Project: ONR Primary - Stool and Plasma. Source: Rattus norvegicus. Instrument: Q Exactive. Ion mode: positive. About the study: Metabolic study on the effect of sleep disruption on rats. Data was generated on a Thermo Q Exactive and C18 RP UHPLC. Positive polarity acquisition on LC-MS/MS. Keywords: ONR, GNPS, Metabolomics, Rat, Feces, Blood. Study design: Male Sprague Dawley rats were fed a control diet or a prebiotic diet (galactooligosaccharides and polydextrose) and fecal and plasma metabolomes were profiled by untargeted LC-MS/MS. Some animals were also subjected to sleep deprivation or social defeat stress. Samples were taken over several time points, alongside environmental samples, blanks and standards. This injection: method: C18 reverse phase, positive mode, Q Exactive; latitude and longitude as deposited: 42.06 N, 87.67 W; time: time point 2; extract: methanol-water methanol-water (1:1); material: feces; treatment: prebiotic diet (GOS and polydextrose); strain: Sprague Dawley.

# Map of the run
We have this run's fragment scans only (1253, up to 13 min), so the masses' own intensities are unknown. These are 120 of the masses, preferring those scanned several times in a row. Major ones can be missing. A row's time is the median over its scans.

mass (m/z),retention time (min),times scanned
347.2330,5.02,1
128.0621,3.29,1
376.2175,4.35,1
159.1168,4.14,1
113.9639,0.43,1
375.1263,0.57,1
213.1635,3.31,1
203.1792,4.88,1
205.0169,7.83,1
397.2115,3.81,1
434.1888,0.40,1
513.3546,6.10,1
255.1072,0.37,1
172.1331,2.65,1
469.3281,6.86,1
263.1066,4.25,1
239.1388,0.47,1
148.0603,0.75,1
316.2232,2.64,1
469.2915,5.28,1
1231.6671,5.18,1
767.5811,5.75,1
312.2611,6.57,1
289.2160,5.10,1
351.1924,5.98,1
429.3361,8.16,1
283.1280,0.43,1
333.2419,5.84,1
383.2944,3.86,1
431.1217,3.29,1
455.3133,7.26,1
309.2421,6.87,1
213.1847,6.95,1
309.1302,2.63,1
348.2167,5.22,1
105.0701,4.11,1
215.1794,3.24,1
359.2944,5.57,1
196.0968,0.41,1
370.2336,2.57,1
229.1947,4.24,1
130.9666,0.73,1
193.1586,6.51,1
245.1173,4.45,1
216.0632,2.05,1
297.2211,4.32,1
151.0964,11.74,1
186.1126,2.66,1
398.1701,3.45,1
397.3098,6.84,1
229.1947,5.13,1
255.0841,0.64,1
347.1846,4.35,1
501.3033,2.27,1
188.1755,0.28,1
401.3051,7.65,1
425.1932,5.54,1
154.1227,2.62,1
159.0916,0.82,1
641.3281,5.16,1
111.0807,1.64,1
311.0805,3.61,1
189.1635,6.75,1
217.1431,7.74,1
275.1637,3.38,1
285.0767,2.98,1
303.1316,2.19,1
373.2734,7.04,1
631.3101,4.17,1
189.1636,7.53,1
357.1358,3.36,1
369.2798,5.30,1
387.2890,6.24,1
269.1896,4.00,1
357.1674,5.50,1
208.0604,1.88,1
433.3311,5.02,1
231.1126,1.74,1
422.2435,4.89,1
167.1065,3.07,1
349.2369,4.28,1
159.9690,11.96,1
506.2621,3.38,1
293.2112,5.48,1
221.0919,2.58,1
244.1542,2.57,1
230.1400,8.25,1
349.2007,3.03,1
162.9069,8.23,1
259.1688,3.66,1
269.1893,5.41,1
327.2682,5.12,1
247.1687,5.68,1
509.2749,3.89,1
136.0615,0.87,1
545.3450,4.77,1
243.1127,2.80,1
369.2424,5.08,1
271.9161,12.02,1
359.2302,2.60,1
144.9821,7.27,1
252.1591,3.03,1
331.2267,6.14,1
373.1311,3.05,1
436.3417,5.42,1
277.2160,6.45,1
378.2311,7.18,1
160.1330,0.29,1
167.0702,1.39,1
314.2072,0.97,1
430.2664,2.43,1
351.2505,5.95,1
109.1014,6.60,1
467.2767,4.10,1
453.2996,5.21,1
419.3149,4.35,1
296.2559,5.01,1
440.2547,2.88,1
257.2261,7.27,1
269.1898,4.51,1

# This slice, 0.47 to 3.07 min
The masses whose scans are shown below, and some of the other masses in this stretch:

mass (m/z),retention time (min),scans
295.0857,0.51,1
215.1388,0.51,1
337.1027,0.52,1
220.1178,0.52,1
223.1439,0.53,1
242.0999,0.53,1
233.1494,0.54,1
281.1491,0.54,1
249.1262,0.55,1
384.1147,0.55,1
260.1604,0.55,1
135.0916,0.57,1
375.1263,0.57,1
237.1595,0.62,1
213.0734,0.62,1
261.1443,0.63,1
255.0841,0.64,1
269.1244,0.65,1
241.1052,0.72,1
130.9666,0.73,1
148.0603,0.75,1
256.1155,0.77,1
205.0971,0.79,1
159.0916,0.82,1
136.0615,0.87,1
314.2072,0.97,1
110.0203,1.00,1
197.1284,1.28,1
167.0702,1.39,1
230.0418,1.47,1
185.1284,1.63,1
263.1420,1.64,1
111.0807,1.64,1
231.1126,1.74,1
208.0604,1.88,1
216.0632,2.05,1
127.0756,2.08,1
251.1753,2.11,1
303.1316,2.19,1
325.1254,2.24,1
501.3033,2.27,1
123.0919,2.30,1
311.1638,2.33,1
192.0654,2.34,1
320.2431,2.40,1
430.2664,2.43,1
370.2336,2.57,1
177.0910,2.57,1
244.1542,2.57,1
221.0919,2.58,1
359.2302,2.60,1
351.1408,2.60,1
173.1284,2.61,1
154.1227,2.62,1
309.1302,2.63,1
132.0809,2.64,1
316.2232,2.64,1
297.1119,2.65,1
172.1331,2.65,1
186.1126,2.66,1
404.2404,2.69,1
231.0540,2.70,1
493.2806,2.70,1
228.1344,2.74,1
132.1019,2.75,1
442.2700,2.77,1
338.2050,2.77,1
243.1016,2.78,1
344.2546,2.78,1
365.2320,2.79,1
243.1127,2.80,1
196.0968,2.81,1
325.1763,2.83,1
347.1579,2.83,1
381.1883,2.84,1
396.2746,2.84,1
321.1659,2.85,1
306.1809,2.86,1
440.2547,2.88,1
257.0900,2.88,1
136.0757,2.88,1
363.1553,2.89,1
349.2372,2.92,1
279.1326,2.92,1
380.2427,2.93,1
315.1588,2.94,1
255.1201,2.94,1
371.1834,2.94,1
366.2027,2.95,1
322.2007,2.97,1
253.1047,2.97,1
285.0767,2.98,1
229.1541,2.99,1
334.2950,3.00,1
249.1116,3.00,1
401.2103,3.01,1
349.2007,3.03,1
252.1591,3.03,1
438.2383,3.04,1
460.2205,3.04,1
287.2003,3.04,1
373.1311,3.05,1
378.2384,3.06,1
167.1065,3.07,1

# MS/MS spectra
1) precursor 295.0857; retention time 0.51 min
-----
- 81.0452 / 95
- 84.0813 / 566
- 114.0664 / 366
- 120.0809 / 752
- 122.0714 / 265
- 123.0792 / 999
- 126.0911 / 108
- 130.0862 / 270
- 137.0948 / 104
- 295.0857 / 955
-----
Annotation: Best ion formula, uncertain: C12H15N4O3S+.
Peak formulas, by exact mass: 81.0452: C4H5N2+; 84.0813: C5H10N+; 114.0664: C4H8N3O+; 120.0809: C8H10N+; 122.0714: C6H8N3+; 123.0792: C6H9N3+•; 126.0911: C7H12NO+; 130.0862: C6H12NO2+; 137.0948: C7H11N3+•; 295.0857: precursor
Possible structures for C12H14N4O3S [M+H]+ (probability): Cc1ncc(Cn2c(C)c(CC(=O)O)sc2=O)c(N)n1 (in silico) 13%; none of these 87%

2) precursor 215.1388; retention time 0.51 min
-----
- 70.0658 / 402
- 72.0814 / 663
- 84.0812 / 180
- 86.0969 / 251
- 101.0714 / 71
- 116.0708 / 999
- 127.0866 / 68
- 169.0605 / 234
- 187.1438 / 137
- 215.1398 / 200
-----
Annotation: [M+H]+ of C10H18N2O3; probably Valylproline, CC(C)C(N)C(=O)N1CCCC1C(=O)O or a near isomer. Likely class: Carboxylic acids and derivatives.
Peak formulas, by exact mass: 70.0658: C4H8N+; 72.0814: C4H10N+; 84.0812: C5H10N+; 86.0969: C5H12N+; 101.0714: C4H9N2O+; 116.0708: C5H10NO2+ (C5H9NO lost); 127.0866: C6H11N2O+ (C4H8O2 lost); 187.1438: C9H19N2O2+ (CO lost); 215.1398: precursor

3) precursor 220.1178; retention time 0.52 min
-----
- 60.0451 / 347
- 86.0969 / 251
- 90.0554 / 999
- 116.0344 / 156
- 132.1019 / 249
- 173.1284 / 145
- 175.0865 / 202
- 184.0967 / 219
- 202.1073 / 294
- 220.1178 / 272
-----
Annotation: Likely pantothenic acid, CC(C)(CO)C(O)C(=O)NCCC(=O)O (C9H17NO5, [M+H]+).
Peak formulas, by exact mass: 60.0451: C2H6NO+; 86.0969: C5H12N+; 90.0554: C3H8NO2+; 116.0344: C4H6NO3+; 132.1019: C6H14NO2+ (C3H4O3 lost); 184.0967: C9H14NO3+ (2 H2O lost); 202.1073: C9H16NO4+ (H2O lost); 220.1178: precursor
Possible structures for C9H17NO5 [M+H]+ (probability): pantothenic acid, CC(C)(CO)C(O)C(=O)NCCC(=O)O 83%; none of these 17%

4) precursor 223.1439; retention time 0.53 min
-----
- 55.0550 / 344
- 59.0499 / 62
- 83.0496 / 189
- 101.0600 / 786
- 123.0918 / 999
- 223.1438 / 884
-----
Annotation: Best ion formula, uncertain: C12H19N2O2+.
Peak formulas, by exact mass: 55.0550: C4H7+; 59.0499: C3H7O+; 83.0496: C5H7O+; 101.0600: C5H9O2+; 123.0918: C7H11N2+; 223.1438: precursor

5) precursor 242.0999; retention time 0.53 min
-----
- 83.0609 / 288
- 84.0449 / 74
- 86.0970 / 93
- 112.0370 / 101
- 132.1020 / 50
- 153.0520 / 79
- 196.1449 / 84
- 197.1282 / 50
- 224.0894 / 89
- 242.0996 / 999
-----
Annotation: Elutes with scan 3, and the two masses fit one molecule, C9H17NO5, as [M+H]+ there and [M+Na]+ here. Likely pantothenic acid, CC(C)(CO)C(O)C(=O)NCCC(=O)O (C9H17NO5, [M+Na]+). Likely class: Organooxygen compounds.
Peak formulas, by exact mass: 84.0449: C4H6NO+; 86.0970: C5H12N+; 112.0370: C3H7NNaO2+; 132.1020: C6H14NO2+; 153.0520: C6H10NaO3+ (C3H7NO2 lost); 224.0894: C9H15NNaO4+ (H2O lost); 242.0996: precursor
Possible structures for C9H17NO5 [M+Na]+ (probability): pantothenic acid, CC(C)(CO)C(O)C(=O)NCCC(=O)O 85%; none of these 15%

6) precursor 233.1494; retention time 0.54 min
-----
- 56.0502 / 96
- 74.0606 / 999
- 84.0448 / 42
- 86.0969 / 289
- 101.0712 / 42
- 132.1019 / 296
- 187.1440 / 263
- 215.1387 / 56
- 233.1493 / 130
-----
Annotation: C10H21N2O4+; most likely C10H20N2O4 as [M+H]+. No structure assigned. Likely class: Carboxylic acids and derivatives.
Peak formulas, by exact mass: 56.0502: C3H6N+; 74.0606: C3H8NO+; 84.0448: C4H6NO+; 86.0969: C5H12N+; 101.0712: C4H9N2O+; 132.1019: C6H14NO2+; 187.1440: C9H19N2O2+ (CH2O2 lost); 215.1387: C10H19N2O3+ (H2O lost); 233.1493: precursor

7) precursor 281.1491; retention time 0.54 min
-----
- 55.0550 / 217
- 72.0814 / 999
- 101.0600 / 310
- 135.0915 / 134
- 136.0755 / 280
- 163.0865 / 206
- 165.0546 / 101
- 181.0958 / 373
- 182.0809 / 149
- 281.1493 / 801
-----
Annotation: [M+H]+ of C14H20N2O4; a weak lead is Val-Tyr, CC(C)C(N)C(=O)NC(Cc1ccc(O)cc1)C(=O)O or something close to it. Likely class: Carboxylic acids and derivatives.
Peak formulas, by exact mass: 55.0550: C4H7+; 72.0814: C4H10N+; 101.0600: C5H9O2+; 135.0915: C8H11N2+; 136.0755: C8H10NO+; 163.0865: C9H11N2O+; 165.0546: C9H9O3+; 182.0809: C9H12NO3+ (C5H9NO lost); 281.1493: precursor

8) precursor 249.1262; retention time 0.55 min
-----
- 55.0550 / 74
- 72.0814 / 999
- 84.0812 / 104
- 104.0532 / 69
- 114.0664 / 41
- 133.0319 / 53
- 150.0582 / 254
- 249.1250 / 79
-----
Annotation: C10H21N2O3S+; most likely C10H20N2O3S as [M+H]+. No structure assigned. Likely class: Carboxylic acids and derivatives.
Peak formulas, by exact mass: 55.0550: C4H7+; 72.0814: C4H10N+; 84.0812: C5H10N+; 104.0532: C4H10NS+; 133.0319: C5H9O2S+; 150.0582: C5H12NO2S+ (C5H9NO lost); 249.1250: precursor
Possible structures for C10H20N2O3S [M+H]+ (probability): CSCCC(NC(=O)C(N)C(C)C)C(=O)O 18%; none of these 82%

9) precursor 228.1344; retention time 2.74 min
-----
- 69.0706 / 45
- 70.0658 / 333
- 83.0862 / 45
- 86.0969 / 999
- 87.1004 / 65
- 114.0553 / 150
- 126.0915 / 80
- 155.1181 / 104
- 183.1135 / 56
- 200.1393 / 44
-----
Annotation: Best ion formula, uncertain: C10H18N3O3+. This spectrum alone may not be enough to confirm it.
Peak formulas, by exact mass: 69.0706: C5H9+; 70.0658: C4H8N+; 83.0862: C6H11+; 86.0969: C5H12N+; 114.0553: C5H8NO2+; 126.0915: C7H12NO+; 155.1181: C8H15N2O+ (C2H3NO2 lost); 183.1135: C9H15N2O2+ (CH3NO lost); 200.1393: C9H18N3O2+ (CO lost)

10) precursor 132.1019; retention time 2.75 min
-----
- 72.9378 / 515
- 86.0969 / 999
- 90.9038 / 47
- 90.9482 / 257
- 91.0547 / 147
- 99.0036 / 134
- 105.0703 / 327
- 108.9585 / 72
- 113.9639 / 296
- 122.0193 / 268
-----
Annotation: [M+H]+ of C6H13NO2; a weak lead is Leucine, CC(C)CC(N)C(=O)O or something close to it. Much of the strong signal is not assigned to this ion.

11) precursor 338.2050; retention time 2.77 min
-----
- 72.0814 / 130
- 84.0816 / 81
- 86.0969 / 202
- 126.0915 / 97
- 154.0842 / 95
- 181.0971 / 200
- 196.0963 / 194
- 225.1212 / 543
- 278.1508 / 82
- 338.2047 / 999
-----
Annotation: C15H29N3NaO4+; most likely C15H29N3O4 as [M+Na]+. No structure assigned. A better scan would help confirm this.
Peak formulas, by exact mass: 72.0814: C4H10N+; 84.0816: C5H10N+; 86.0969: C5H12N+; 126.0915: C7H12NO+; 154.0842: C6H13NNaO2+; 181.0971: C9H13N2O2+; 196.0963: C10H14NO3+; 225.1212: C9H18N2NaO3+; 338.2047: precursor

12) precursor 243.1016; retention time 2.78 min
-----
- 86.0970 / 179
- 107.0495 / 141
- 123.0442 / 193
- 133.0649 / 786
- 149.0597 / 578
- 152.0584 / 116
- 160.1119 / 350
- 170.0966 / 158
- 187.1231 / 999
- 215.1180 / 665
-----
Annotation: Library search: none. No confident formula. Small ions: 170.0966 C12H12N+, 123.0442 C7H7O2+, 107.0495 C7H7O+, 86.0970 C5H12N+. Often a marker: 86.0970 (leucine or isoleucine immonium); isomers are possible.

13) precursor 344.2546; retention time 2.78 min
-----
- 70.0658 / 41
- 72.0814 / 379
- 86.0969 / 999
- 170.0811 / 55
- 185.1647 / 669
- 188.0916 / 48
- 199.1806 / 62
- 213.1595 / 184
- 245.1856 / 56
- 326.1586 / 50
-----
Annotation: C17H34N3O4+; most likely C17H33N3O4 as [M+H]+. No structure assigned. Likely class: Polypeptides.
Peak formulas, by exact mass: 70.0658: C4H8N+; 72.0814: C4H10N+; 86.0969: C5H12N+; 170.0811: C8H12NO3+; 185.1647: C10H21N2O+; 188.0916: C8H14NO4+; 199.1806: C11H23N2O+; 213.1595: C11H21N2O2+; 245.1856: C12H25N2O3+ (C5H9NO lost)
Possible structures for C17H33N3O4 [M+H]+ (probability): Val-Ile-Ile, CCC(C)C(NC(=O)C(NC(=O)C(N)C(C)C)C(C)CC)C(=O)O 6%; Val-Ile-Leu, CCC(C)C(NC(=O)C(N)C(C)C)C(=O)NC(CC(C)C)C(=O)O 4%; Val-Leu-Ile, CCC(C)C(NC(=O)C(CC(C)C)NC(=O)C(N)C(C)C)C(=O)O 3%; none of these 87%

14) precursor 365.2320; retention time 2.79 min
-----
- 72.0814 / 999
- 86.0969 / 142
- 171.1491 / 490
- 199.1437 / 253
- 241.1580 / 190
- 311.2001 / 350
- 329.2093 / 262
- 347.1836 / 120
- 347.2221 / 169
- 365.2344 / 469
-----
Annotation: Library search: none. No confident formula. Precursor loses H2O to 347.2221, 3 H2O to 311.2001. Small ions: 171.1491 C9H19N2O+, 86.0969 C5H12N+.

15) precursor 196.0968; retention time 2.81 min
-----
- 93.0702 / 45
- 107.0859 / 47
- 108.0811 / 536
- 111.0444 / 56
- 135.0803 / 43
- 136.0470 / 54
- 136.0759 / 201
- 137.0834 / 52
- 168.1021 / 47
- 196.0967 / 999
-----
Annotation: C10H14NO3+; most likely C10H13NO3 as [M+H]+. No structure assigned.
Peak formulas, by exact mass: 93.0702: C7H9+; 107.0859: C8H11+ (C2H3NO3 lost); 108.0811: C7H10N+ (C3H4O3 lost); 111.0444: C6H7O2+ (C4H7NO lost); 135.0803: C9H11O+ (CH3NO2 lost); 136.0759: C8H10NO+ (C2H4O2 lost); 168.1021: C9H14NO2+ (CO lost); 196.0967: precursor
Possible structures for C10H13NO3 [M+H]+ (probability): 3-(5-formyl-2,4-dimethyl-1H-pyrrol-3-yl)propanoic acid, Cc1[nH]c(C=O)c(C)c1CCC(=O)O 50%; methyl 3-(2-formyl-4-methyl-1H-pyrrol-3-yl)propanoate, COC(=O)CCc1c(C)c[nH]c1C=O 7%; 3-(4-ethyl-5-formyl-1H-pyrrol-3-yl)propanoic acid, CCc1c(CCC(=O)O)c[nH]c1C=O 6%; none of these 37%

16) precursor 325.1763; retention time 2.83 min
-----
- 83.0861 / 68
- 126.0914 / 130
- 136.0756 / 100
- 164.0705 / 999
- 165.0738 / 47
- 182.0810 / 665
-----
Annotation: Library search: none. Tentative formulas, best first: C16H25N2O5+, score 0.66. The first would be C16H24N2O5 as [M+H]+. Under C16H25N2O5+: fragments: 182.0810 C9H12NO3+, 164.0705 C9H10NO2+, 136.0756 C8H10NO+, 126.0914 C7H12NO+, 83.0861 C6H11+.

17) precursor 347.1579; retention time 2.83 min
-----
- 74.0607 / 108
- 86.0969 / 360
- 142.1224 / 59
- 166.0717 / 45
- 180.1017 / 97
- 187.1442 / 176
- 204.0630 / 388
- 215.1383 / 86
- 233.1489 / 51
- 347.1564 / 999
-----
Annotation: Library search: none. No confident formula. Small ions: 142.1224 C8H16NO+, 86.0969 C5H12N+. Often a marker: 86.0969 (leucine or isoleucine immonium); isomers are possible.

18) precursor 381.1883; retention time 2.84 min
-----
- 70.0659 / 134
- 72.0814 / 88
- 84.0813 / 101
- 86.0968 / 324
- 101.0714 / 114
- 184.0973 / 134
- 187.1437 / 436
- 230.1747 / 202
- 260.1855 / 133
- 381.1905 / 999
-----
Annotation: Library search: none. No confident formula. Small ions: 101.0714 C4H9N2O+, 86.0968 C5H12N+, 84.0813 C5H10N+. Often a marker: 86.0968 (leucine or isoleucine immonium), 84.0813 (lysine or pipecolate immonium); isomers are possible.

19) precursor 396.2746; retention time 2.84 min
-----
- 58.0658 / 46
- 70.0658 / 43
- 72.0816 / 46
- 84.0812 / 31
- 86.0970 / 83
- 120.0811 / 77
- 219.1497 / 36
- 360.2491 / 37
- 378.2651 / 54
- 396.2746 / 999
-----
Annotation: C22H38NO5+; most likely C22H37NO5 as [M+H]+. No structure assigned.
Peak formulas, by exact mass: 58.0658: C3H8N+; 70.0658: C4H8N+; 72.0816: C4H10N+; 84.0812: C5H10N+; 86.0970: C5H12N+; 120.0811: C8H10N+; 378.2651: C22H36NO4+ (H2O lost); 396.2746: precursor

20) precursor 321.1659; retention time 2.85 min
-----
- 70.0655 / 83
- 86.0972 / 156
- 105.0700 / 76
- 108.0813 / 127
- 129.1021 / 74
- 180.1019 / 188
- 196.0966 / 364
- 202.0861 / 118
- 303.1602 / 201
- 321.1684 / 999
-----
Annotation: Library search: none. No confident formula. Small ions: 129.1021 C6H13N2O+, 108.0813 C7H10N+, 105.0700 C8H9+, 70.0655 C4H8N+. Often a marker: 70.0655 (proline immonium); isomers are possible.

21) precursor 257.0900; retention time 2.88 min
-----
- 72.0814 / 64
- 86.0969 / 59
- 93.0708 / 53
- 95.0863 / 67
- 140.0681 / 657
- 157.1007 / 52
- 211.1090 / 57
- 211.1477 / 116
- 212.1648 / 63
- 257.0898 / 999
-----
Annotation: Ion formula C12H14N2NaO3+; adduct and structure open. Another ion of the same compound would help confirm this.

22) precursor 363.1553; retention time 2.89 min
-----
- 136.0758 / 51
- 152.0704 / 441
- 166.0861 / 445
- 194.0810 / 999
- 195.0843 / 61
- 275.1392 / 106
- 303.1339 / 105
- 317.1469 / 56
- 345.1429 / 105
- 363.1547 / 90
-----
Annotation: Best ion formula, uncertain: C18H23N2O6+.
Peak formulas, by exact mass: 136.0758: C8H10NO+; 152.0704: C8H10NO2+; 166.0861: C9H12NO2+; 194.0810: C10H12NO3+; 275.1392: C15H19N2O3+ (C3H4O3 lost); 303.1339: C16H19N2O4+ (C2H4O2 lost); 363.1547: precursor

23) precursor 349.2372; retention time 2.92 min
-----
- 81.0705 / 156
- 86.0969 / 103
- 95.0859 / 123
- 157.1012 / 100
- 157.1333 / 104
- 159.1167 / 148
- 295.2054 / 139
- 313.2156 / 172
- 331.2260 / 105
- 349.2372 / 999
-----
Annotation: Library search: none. No confident formula. Precursor loses 2 H2O to 313.2156, 3 H2O to 295.2054. Small ions: 159.1167 C12H15+, 157.1333 C8H17N2O+, 157.1012 C12H13+, 95.0859 C7H11+, 86.0969 C5H12N+, 81.0705 C6H9+. Often a marker: 86.0969 (leucine or isoleucine immonium); isomers are possible.

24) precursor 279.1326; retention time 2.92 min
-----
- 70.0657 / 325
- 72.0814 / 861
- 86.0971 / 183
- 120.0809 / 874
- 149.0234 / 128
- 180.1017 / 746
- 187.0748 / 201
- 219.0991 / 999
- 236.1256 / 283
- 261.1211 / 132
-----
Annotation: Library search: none. No confident formula. Small ions: 120.0809 C8H10N+, 70.0657 C4H8N+. Often a marker: 120.0809 (phenylalanine immonium), 70.0657 (proline immonium); isomers are possible.

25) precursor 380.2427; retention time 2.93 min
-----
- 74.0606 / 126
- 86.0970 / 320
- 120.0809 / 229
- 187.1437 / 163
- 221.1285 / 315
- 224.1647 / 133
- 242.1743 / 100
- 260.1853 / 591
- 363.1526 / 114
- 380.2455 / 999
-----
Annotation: Best ion formula, uncertain: C21H34NO5+.
Peak formulas, by exact mass: 74.0606: C3H8NO+; 86.0970: C5H12N+; 120.0809: C8H10N+; 224.1647: C13H22NO2+; 260.1853: C13H26NO4+; 380.2455: precursor

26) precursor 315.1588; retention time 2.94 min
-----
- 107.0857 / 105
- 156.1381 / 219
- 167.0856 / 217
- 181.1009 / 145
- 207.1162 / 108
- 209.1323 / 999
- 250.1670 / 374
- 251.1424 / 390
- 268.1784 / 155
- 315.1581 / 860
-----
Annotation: C19H23O4+; most likely C19H22O4 as [M+H]+. No structure assigned.
Peak formulas, by exact mass: 107.0857: C8H11+; 167.0856: C13H11+; 181.1009: C14H13+; 207.1162: C16H15+; 209.1323: C16H17+; 251.1424: C18H19O+ (CH2O2 + H2O lost); 315.1581: precursor

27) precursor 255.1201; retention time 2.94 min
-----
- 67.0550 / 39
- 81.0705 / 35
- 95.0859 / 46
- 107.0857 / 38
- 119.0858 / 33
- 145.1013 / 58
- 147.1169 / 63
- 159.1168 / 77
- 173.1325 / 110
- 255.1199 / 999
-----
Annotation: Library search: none. No confident formula. Small ions: 145.1013 C11H13+, 119.0858 C9H11+, 95.0859 C7H11+.

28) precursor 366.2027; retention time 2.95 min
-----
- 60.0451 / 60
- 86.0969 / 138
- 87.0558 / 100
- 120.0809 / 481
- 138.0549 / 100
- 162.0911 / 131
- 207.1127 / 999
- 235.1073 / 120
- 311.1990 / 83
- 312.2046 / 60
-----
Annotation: C18H28N3O5+; most likely C18H27N3O5 as [M+H]+. No structure assigned. Likely class: Polypeptides.
Peak formulas, by exact mass: 60.0451: C2H6NO+; 86.0969: C5H12N+; 87.0558: C3H7N2O+; 120.0809: C8H10N+; 138.0549: C7H8NO2+; 162.0911: C10H12NO+; 207.1127: C11H15N2O2+; 235.1073: C12H15N2O3+
Possible structures for C18H27N3O5 [M+H]+ (probability): Ser-Phe-Leu, CC(C)CC(NC(=O)C(Cc1ccccc1)NC(=O)C(N)CO)C(=O)O 20%; Ser-Phe-Ile, CCC(C)C(NC(=O)C(Cc1ccccc1)NC(=O)C(N)CO)C(=O)O 14%; none of these 66%

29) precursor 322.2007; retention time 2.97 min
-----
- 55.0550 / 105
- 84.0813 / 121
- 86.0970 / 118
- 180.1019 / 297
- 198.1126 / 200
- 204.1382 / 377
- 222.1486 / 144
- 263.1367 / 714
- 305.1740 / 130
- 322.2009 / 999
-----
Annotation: Ion formula C18H28NO4+; adduct and structure open. A better scan would help confirm this.
Peak formulas, by exact mass: 55.0550: C4H7+; 84.0813: C5H10N+; 86.0970: C5H12N+; 180.1019: C10H14NO2+; 198.1126: C10H16NO3+; 204.1382: C13H18NO+; 222.1486: C13H20NO2+; 322.2009: precursor

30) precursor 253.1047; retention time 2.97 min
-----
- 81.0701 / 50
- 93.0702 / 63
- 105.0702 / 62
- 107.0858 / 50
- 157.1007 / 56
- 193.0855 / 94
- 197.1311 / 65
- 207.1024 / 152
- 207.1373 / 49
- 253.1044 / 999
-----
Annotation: Ion formula C11H18NaO5+; adduct and structure open. Another ion of the same compound would help confirm this.
Peak formulas, by exact mass: 81.0701: C6H9+; 93.0702: C7H9+; 105.0702: C8H9+; 107.0858: C8H11+; 193.0855: C11H13O3+; 253.1044: precursor

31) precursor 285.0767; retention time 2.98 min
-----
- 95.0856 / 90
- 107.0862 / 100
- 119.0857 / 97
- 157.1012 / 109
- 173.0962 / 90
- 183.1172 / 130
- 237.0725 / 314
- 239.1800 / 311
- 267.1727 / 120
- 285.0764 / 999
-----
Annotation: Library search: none. No confident formula.

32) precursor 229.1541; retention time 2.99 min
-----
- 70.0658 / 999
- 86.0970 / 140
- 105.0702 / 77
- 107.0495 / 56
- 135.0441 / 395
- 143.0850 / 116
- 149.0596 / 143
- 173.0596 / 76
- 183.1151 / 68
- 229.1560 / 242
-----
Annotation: Best ion formula, uncertain: C11H21N2O3+. Likely class: Carboxylic acids and derivatives.
Peak formulas, by exact mass: 70.0658: C4H8N+; 86.0970: C5H12N+; 105.0702: C8H9+; 107.0495: C7H7O+; 229.1560: precursor

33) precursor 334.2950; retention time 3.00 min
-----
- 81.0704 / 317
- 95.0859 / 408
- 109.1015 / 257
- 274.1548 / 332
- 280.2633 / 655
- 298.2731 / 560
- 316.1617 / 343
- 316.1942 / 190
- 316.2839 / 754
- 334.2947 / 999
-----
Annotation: Best ion formula, uncertain: C18H40NO4+.
Peak formulas, by exact mass: 81.0704: C6H9+; 95.0859: C7H11+; 109.1015: C8H13+; 280.2633: C18H34NO+ (3 H2O lost); 334.2947: precursor

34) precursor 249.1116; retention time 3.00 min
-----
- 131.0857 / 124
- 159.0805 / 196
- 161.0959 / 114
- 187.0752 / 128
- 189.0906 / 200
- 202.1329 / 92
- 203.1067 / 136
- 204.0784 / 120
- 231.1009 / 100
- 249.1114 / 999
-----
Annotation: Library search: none. No confident formula. Precursor loses H2O to 231.1009, CH2O2 to 203.1067, C2H4O2 to 189.0906. Small ions: 161.0959 C11H13O+, 131.0857 C10H11+.

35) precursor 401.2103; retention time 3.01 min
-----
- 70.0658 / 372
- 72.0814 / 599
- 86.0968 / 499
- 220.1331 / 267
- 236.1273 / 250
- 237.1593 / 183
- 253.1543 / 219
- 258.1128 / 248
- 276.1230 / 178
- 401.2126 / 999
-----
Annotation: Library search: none. No confident formula. Small ions: 86.0968 C5H12N+. Often a marker: 86.0968 (leucine or isoleucine immonium); isomers are possible.

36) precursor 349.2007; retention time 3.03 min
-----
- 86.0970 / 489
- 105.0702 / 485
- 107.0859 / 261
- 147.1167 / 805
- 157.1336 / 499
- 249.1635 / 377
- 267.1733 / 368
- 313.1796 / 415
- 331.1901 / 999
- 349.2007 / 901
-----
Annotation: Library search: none. No confident formula. Precursor loses H2O to 331.1901, 2 H2O to 313.1796. Small ions: 157.1336 C8H17N2O+, 147.1167 C11H15+, 107.0859 C8H11+, 105.0702 C8H9+, 86.0970 C5H12N+. Often a marker: 86.0970 (leucine or isoleucine immonium); isomers are possible.

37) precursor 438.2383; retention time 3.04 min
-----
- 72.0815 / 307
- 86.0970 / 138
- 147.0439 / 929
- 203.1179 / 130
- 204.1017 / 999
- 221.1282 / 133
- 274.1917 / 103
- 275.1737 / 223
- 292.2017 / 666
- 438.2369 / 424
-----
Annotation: [M+H]+ of C25H31N3O4. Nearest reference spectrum Dicoumaroyl Spermidine, O=C(C=Cc1ccc(O)cc1)NCCCCNCCCNC(=O)C=Cc1ccc(O)cc1; the fit is partial, so an isomer is as likely. Belongs to Benzenoids / Benzene and substituted derivatives.
Peak formulas, by exact mass: 72.0815: C4H10N+; 147.0439: C9H7O2+; 203.1179: C12H15N2O+; 204.1017: C12H14NO2+; 221.1282: C12H17N2O2+; 274.1917: C16H24N3O+; 292.2017: C16H26N3O2+; 438.2369: precursor

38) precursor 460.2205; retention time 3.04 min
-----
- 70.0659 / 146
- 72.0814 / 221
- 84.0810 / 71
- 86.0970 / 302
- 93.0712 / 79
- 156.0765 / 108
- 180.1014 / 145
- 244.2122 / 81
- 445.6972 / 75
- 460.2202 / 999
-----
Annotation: Appears at about the same time as scan 37, and the two masses fit one molecule, C25H31N3O4, as [M+H]+ there and [M+Na]+ here. So this ion is probably C25H31N3NaO4+.
Peak formulas, by exact mass: 70.0659: C4H8N+; 72.0814: C4H10N+; 84.0810: C5H10N+; 86.0970: C5H12N+; 156.0765: C6H10N3O2+; 180.1014: C10H14NO2+; 460.2202: precursor
Possible structures for C25H31N3O4 [M+Na]+ (probability): Dicoumaroyl Spermidine, O=C(C=Cc1ccc(O)cc1)NCCCCNCCCNC(=O)C=Cc1ccc(O)cc1 10%; O=C1CC(c2ccc(O)cc2)NCCCN(C(=O)C=Cc2ccc(O)cc2)CCCCN1 9%; Lunarine, O=C1CCC23C=CC(=O)NCCCCNCCCNC(=O)C=Cc4ccc(c2c4)OC3C1 6%; none of these 75%

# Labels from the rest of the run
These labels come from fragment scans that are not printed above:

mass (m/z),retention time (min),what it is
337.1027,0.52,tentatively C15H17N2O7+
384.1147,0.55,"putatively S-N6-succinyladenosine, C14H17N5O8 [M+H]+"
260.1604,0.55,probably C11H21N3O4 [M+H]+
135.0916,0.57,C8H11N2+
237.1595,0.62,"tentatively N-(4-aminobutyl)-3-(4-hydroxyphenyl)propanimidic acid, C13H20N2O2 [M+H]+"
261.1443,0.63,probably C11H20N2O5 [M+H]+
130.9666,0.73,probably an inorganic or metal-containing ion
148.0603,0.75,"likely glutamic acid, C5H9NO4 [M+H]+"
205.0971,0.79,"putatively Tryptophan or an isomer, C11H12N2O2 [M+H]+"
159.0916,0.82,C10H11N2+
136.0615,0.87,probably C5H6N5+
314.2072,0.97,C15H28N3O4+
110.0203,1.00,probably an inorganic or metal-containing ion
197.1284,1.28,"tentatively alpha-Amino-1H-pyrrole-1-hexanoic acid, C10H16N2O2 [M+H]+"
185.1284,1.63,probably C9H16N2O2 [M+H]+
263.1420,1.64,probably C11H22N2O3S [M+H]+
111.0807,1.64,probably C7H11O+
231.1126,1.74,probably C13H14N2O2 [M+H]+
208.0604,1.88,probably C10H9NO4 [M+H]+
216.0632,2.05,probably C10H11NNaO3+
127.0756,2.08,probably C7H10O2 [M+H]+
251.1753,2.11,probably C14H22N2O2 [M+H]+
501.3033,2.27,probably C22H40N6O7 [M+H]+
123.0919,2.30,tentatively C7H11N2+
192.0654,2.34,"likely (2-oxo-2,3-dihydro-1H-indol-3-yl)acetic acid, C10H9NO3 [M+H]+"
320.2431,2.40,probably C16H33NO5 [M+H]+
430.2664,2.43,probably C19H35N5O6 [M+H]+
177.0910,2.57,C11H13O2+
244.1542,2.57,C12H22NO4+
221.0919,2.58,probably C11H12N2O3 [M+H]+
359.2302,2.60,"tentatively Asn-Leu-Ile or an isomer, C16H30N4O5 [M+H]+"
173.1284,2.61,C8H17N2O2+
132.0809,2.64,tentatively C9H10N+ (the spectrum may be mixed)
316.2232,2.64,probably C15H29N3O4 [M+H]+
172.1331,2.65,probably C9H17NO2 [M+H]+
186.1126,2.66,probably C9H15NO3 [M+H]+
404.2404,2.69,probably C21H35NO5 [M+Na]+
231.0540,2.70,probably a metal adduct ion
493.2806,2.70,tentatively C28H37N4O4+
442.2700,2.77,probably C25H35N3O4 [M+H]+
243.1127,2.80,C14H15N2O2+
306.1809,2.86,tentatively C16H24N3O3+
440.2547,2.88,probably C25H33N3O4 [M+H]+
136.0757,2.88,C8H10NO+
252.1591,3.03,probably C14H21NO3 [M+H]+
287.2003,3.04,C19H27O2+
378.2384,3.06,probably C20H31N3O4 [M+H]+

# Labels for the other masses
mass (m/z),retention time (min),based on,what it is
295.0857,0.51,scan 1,tentatively C12H15N4O3S+
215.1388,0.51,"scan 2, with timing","likely Valylproline or an isomer, C10H18N2O3 [M+H]+, though it may just be [M+H-H2O]+ of the molecule that gives 233.1494 (C10H20N2O4)"
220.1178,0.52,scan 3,"likely pantothenic acid, C9H17NO5 [M+H]+"
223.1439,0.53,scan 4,tentatively C12H19N2O2+
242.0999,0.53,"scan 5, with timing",probably [M+Na]+ of the molecule that gives 220.1178 (likely pantothenic acid)
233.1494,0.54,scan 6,probably C10H20N2O4 [M+H]+
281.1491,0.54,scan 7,"tentatively Val-Tyr or an isomer, C14H20N2O4 [M+H]+"
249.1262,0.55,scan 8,probably C10H20N2O3S [M+H]+
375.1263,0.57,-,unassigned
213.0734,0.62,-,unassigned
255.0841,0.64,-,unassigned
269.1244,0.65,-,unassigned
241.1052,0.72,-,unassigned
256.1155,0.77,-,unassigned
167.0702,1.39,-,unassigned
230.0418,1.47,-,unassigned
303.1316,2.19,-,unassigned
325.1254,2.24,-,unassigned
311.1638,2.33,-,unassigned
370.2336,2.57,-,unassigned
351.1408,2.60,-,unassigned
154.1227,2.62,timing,probably [M+H-H2O]+ of the molecule that gives 172.1331 (C9H17NO2)
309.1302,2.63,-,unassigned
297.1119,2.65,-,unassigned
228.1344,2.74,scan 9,tentatively C10H18N3O3+
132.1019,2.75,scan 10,"tentatively Leucine or an isomer, C6H13NO2 [M+H]+ (the spectrum may be mixed)"
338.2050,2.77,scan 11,probably C15H29N3O4 [M+Na]+
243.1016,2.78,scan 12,unassigned
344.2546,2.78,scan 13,probably C17H33N3O4 [M+H]+
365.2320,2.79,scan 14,unassigned
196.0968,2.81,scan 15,probably C10H13NO3 [M+H]+
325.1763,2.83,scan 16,unassigned
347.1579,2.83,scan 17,unassigned
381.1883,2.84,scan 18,unassigned
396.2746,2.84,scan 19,probably C22H37NO5 [M+H]+
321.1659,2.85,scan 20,unassigned
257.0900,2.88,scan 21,probably C12H14N2NaO3+
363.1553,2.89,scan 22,tentatively C18H23N2O6+
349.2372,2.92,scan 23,unassigned
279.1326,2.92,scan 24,unassigned
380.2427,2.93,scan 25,tentatively C21H34NO5+
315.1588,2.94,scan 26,probably C19H22O4 [M+H]+
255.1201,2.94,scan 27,unassigned
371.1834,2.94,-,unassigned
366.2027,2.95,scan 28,probably C18H27N3O5 [M+H]+
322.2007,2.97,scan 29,probably C18H28NO4+
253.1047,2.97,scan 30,probably C11H18NaO5+
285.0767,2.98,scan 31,unassigned
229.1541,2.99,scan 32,tentatively C11H21N2O3+
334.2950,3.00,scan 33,tentatively C18H40NO4+
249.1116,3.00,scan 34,unassigned
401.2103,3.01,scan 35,unassigned
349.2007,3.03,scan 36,unassigned
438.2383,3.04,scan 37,"tentatively Dicoumaroyl Spermidine or an isomer, C25H31N3O4 [M+H]+"
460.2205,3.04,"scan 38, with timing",probably [M+Na]+ of the molecule that gives 438.2383 (tentatively Dicoumaroyl Spermidine or an isomer)
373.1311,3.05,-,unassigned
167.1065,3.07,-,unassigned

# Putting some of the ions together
- At 0.52 min, 2 masses probably come from one molecule, likely pantothenic acid (C9H17NO5): 220.1178 [M+H]+ and 242.0999 [M+Na]+.
- At 2.65 min, 2 masses probably come from one molecule, C9H17NO2: 172.1331 [M+H]+ and 154.1227 [M+H-H2O]+.
- At 3.04 min, 2 masses probably come from one molecule, tentatively Dicoumaroyl Spermidine or an isomer (C25H31N3O4): 438.2383 [M+H]+ and 460.2205 [M+Na]+.